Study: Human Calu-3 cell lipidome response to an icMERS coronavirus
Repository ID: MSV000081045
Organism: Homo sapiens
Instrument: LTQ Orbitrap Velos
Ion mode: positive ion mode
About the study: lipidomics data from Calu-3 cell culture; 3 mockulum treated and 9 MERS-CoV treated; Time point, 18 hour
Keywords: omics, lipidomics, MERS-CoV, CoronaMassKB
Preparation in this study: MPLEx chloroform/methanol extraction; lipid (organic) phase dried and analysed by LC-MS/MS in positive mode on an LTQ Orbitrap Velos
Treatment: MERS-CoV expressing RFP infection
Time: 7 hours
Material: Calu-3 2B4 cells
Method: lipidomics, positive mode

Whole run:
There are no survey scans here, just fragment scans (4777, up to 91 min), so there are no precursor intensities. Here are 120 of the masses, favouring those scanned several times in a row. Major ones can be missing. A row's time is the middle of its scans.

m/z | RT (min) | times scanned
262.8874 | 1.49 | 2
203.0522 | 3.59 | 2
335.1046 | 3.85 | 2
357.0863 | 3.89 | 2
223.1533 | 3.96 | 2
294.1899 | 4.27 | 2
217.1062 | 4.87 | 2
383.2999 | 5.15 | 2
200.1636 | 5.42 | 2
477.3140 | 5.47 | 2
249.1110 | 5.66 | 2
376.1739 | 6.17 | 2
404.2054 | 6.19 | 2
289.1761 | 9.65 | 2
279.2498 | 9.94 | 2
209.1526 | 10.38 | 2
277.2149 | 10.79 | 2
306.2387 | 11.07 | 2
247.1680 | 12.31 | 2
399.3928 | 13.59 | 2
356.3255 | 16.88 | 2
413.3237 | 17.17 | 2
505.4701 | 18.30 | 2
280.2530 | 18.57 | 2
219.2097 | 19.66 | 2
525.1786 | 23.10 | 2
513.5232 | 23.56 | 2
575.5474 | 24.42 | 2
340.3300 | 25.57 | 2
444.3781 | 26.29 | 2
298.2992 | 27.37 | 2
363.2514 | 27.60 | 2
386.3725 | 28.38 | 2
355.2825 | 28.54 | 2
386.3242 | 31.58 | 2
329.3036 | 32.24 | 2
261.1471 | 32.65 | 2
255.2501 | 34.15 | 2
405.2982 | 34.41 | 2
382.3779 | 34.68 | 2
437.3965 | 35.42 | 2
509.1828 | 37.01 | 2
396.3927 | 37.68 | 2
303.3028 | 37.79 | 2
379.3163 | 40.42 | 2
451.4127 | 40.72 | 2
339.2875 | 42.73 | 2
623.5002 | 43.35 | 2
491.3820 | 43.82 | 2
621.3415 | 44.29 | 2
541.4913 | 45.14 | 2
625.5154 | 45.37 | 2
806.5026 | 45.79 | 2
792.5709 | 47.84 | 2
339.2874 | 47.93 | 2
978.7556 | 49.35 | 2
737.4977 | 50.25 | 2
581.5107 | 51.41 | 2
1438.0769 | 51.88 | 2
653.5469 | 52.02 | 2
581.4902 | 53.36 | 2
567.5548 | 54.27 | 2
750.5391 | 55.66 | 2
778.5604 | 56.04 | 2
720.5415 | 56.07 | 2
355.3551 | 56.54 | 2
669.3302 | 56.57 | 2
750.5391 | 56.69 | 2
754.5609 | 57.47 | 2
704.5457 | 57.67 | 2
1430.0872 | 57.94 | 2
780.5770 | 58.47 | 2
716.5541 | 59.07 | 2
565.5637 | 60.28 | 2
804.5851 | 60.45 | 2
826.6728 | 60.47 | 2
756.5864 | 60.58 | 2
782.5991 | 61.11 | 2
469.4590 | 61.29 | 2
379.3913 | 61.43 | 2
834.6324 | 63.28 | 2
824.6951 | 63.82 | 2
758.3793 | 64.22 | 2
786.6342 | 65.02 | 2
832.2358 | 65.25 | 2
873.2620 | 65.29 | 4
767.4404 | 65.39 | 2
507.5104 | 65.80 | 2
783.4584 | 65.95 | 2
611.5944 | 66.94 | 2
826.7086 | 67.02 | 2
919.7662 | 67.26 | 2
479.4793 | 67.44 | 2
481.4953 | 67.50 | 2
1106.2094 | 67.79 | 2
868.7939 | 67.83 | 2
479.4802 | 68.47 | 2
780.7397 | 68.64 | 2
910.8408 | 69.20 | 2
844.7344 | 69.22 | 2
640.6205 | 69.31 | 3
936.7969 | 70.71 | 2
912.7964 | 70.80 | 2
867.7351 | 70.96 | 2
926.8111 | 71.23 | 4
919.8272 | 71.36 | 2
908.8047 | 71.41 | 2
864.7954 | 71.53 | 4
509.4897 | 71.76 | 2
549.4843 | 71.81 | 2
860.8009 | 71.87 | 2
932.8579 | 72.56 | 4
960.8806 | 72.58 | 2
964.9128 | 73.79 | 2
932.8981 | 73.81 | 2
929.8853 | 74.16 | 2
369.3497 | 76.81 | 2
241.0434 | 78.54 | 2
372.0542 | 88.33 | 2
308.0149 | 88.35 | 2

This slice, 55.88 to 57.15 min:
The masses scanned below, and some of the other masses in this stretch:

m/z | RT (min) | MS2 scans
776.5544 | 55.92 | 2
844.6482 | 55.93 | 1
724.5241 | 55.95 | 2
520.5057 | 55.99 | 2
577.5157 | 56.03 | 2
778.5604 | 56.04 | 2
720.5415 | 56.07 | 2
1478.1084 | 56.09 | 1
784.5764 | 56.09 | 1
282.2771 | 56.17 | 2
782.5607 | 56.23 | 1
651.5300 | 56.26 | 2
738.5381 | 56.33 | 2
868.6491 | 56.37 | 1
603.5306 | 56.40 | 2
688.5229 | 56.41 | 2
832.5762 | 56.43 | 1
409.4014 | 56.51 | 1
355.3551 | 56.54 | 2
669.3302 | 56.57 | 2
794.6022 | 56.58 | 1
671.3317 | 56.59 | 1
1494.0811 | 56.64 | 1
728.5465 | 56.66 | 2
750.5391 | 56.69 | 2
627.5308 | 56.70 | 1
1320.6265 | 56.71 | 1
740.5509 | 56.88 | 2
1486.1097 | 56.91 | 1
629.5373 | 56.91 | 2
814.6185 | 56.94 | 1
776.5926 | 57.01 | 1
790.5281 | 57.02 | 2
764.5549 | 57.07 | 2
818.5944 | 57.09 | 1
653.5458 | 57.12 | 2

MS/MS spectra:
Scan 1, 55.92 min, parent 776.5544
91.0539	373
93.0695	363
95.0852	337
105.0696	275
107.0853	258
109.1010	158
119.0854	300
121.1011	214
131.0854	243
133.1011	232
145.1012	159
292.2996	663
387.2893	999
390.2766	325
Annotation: Ion formula C45H79NO7P+; adduct and structure open.

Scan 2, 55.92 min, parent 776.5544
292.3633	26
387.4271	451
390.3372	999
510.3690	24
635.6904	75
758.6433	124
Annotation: Tentative composition C45H79NO7P+.

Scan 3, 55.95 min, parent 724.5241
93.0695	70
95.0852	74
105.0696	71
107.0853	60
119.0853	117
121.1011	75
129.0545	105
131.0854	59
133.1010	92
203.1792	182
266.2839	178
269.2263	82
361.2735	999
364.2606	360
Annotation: Assigned product ions: 364.2606 C18H39NO4P+, 361.2735 C23H37O3+, 266.2839 C18H36N+, 203.1792 C15H23+. Ion formula C41H75NO7P+; adduct and structure open.

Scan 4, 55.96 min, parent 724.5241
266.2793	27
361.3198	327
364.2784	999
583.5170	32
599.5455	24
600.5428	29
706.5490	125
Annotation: Tentative composition C41H75NO7P+. A better scan would help confirm this.

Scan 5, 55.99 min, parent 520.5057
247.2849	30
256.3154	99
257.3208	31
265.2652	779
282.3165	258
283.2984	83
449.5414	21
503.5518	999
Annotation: Ion formula C34H66NO2+; adduct and structure open. A better scan would help confirm this. Some main peaks are unassigned, so the spectrum may be mixed.

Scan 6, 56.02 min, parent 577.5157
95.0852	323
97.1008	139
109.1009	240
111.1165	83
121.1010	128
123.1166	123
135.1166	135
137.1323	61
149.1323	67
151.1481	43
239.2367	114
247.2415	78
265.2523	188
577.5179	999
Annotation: Fragments: 265.2523 C18H33O+, 109.1009 C8H13+, 97.1008 C7H13+, 95.0852 C7H11+. Ion formula C37H69O4+; adduct and structure open.

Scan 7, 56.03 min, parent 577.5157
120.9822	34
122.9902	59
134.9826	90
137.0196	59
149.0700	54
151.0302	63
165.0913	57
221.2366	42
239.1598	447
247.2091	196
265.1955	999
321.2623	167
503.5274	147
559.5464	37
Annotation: Tentative composition C37H69O4+. A better scan would help confirm this.

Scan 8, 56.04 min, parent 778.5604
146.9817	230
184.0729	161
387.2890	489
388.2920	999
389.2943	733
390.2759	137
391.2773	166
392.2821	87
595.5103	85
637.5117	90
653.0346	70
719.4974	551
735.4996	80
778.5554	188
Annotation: Not annotated.

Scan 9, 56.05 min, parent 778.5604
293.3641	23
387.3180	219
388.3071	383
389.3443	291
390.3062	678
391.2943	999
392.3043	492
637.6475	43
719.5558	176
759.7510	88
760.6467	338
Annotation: Tentative composition C45H79NO7P+. What was isolated is the M+2 isotope of that ion.

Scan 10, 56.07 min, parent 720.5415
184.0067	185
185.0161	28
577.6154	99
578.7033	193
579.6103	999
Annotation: Tentative composition C39H77NO8P+. What was isolated is the M+2 isotope of that ion.

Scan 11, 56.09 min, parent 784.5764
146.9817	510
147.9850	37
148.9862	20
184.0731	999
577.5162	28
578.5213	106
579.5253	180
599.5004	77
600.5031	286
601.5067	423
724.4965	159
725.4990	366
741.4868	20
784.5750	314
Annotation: Tentative composition C42H84NNaO8P+.

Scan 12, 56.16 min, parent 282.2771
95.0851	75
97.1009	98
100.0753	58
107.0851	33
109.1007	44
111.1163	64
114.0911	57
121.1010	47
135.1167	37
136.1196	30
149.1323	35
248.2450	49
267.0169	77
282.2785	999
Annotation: Ion formula C18H36NO+; adduct and structure open.

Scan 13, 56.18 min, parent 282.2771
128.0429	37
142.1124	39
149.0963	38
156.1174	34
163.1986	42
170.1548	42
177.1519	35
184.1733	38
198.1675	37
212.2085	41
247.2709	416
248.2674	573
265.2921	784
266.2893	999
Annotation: Ion formula C18H36NO+; adduct and structure open. A better scan would help confirm this. Some main peaks are unassigned, so the spectrum may be mixed.

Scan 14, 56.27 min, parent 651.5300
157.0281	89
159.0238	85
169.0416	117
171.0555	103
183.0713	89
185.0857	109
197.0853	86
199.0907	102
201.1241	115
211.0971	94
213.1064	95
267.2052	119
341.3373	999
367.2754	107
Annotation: Ion formula C43H71O4+; adduct and structure open. A better scan would help confirm this. Some main peaks are unassigned, so the spectrum may be mixed.

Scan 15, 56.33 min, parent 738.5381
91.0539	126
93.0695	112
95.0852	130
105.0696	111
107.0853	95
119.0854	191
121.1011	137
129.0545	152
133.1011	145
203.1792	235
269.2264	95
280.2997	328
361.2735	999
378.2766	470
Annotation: Ion formula C42H77NO7P+; adduct and structure open. Likely class: Glycerophospholipids.

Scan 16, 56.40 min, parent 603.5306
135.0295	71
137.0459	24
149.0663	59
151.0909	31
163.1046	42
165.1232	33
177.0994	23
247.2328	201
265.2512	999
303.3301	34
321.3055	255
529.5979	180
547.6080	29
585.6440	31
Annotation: Ion C39H71O4+, likely [M+H-H2O]+ of C39H72O5; structure open. Likely class: Glycerolipids. A better scan would help confirm this.

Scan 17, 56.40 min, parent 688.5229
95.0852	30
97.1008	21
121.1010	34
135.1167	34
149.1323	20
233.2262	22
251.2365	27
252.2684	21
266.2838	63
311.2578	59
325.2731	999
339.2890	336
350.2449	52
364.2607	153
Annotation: Ion C38H75NO7P+, likely [M+H]+ of C38H74NO7P; structure open.

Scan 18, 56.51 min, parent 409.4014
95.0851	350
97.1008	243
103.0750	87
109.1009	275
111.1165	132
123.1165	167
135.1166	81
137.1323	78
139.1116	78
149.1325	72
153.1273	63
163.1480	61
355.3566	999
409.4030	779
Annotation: Peaks explained: 355.3566 C23H47O2+, 109.1009 C8H13+, 97.1008 C7H13+, 95.0851 C7H11+. Level 4: C27H52O2 | [M+H]+.

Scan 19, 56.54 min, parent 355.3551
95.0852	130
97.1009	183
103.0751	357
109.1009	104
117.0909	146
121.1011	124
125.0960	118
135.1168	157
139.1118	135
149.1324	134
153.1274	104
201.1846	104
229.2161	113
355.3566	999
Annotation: Ion formula C23H47O2+; adduct and structure open. Likely class: Fatty Acyls.

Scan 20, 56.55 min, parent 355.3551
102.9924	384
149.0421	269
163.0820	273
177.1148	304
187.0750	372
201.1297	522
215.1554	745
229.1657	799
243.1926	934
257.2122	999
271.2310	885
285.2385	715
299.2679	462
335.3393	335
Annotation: Ion formula C23H47O2+; adduct and structure open. A better scan would help confirm this. Some main peaks are unassigned, so the spectrum may be mixed.

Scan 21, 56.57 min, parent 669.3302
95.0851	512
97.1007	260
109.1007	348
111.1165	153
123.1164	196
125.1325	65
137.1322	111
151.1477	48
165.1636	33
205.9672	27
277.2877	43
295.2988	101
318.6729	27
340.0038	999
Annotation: Fragments with one fitting formula: 123.1164 C9H15+, 111.1165 C8H15+, 109.1007 C8H13+, 97.1007 C7H13+, 95.0851 C7H11+.

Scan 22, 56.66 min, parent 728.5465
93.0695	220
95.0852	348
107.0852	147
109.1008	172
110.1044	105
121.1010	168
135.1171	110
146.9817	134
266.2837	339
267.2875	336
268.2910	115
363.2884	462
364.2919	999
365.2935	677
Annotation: Fragments with one fitting formula: 121.1010 C9H13+, 109.1008 C8H13+, 107.0852 C8H11+, 95.0852 C7H11+, 93.0695 C7H9+.

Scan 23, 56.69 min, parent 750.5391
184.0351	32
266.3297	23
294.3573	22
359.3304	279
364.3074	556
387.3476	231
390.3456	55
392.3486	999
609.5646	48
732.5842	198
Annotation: Tentative composition C43H77NO7P+. A better scan would help confirm this.

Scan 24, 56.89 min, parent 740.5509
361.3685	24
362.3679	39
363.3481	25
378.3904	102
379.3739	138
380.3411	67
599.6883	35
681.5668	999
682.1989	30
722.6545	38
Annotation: Ion formula C40H80NNaO7P+; adduct and structure open. A better scan would help confirm this.

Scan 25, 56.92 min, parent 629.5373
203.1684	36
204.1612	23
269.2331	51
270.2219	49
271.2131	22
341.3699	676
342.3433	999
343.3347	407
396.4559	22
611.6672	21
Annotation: Tentative composition C41H71O4+. What was isolated is the M+2 isotope of that ion.

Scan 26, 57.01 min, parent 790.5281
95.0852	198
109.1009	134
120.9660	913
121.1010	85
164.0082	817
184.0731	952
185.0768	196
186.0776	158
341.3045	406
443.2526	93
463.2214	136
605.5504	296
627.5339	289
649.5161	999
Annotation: Tentative composition C43H78NNaO8P+. A better scan would help confirm this.

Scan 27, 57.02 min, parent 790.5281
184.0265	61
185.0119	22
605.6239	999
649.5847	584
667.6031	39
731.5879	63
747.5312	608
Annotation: Tentative composition C43H78NNaO8P+. A better scan would help confirm this. Some main peaks are unassigned, so the spectrum may be mixed.

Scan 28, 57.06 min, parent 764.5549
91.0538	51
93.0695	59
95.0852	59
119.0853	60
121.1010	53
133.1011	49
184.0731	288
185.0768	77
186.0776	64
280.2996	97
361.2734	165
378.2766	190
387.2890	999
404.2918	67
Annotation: Ion formula C44H79NO7P+; adduct and structure open.

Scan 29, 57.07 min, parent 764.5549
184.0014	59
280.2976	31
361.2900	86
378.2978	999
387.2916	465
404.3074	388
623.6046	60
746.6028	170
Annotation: Ion formula C44H79NO7P+; adduct and structure open. A better scan would help confirm this.

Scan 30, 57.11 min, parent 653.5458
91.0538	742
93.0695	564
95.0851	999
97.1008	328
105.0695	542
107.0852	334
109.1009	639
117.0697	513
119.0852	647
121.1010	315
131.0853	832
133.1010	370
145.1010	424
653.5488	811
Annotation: Assigned ions: 131.0853 C10H11+, 95.0851 C7H11+, 91.0538 C7H7+. Ion formula C43H73O4+; adduct and structure open.

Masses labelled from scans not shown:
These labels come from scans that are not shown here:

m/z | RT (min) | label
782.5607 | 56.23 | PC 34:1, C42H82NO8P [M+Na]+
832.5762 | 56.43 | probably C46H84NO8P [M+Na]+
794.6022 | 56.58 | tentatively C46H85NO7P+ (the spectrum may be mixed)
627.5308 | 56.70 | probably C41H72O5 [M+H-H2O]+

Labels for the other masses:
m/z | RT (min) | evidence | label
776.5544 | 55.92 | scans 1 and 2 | C45H79NO7P+
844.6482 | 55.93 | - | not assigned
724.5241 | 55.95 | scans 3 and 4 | C41H75NO7P+
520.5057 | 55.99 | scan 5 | probably C34H66NO2+ (the spectrum may be mixed)
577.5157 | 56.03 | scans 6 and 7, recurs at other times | C37H69O4+ (perhaps background, or a peak's tail)
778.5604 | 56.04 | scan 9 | perhaps an isotope peak of C45H79NO7P+
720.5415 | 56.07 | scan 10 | perhaps an isotope peak of C39H77NO8P+
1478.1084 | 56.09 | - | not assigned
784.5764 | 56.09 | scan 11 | tentatively C42H84NNaO8P+
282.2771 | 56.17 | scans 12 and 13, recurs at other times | C18H36NO+ (perhaps background, or a peak's tail)
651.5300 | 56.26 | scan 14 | probably C43H71O4+ (the spectrum may be mixed)
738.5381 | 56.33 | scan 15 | C42H77NO7P+
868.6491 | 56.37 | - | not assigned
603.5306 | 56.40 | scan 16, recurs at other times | probably C39H72O5 [M+H-H2O]+ (perhaps background, or a peak's tail)
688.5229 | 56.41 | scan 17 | probably C38H74NO7P [M+H]+
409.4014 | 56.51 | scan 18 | probably C27H52O2 [M+H]+
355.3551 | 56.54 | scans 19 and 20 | C23H47O2+
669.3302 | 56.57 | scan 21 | not assigned
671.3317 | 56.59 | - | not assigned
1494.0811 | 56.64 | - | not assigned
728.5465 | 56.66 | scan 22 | not assigned
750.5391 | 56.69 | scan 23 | tentatively C43H77NO7P+
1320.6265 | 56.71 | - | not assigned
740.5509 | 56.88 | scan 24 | probably C40H80NNaO7P+
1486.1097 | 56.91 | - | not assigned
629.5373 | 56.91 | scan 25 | perhaps an isotope peak of C41H71O4+
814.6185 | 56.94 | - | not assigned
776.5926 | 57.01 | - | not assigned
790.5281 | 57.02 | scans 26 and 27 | tentatively C43H78NNaO8P+
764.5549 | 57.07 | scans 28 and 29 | C44H79NO7P+
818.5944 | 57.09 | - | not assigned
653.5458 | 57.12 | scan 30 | C43H73O4+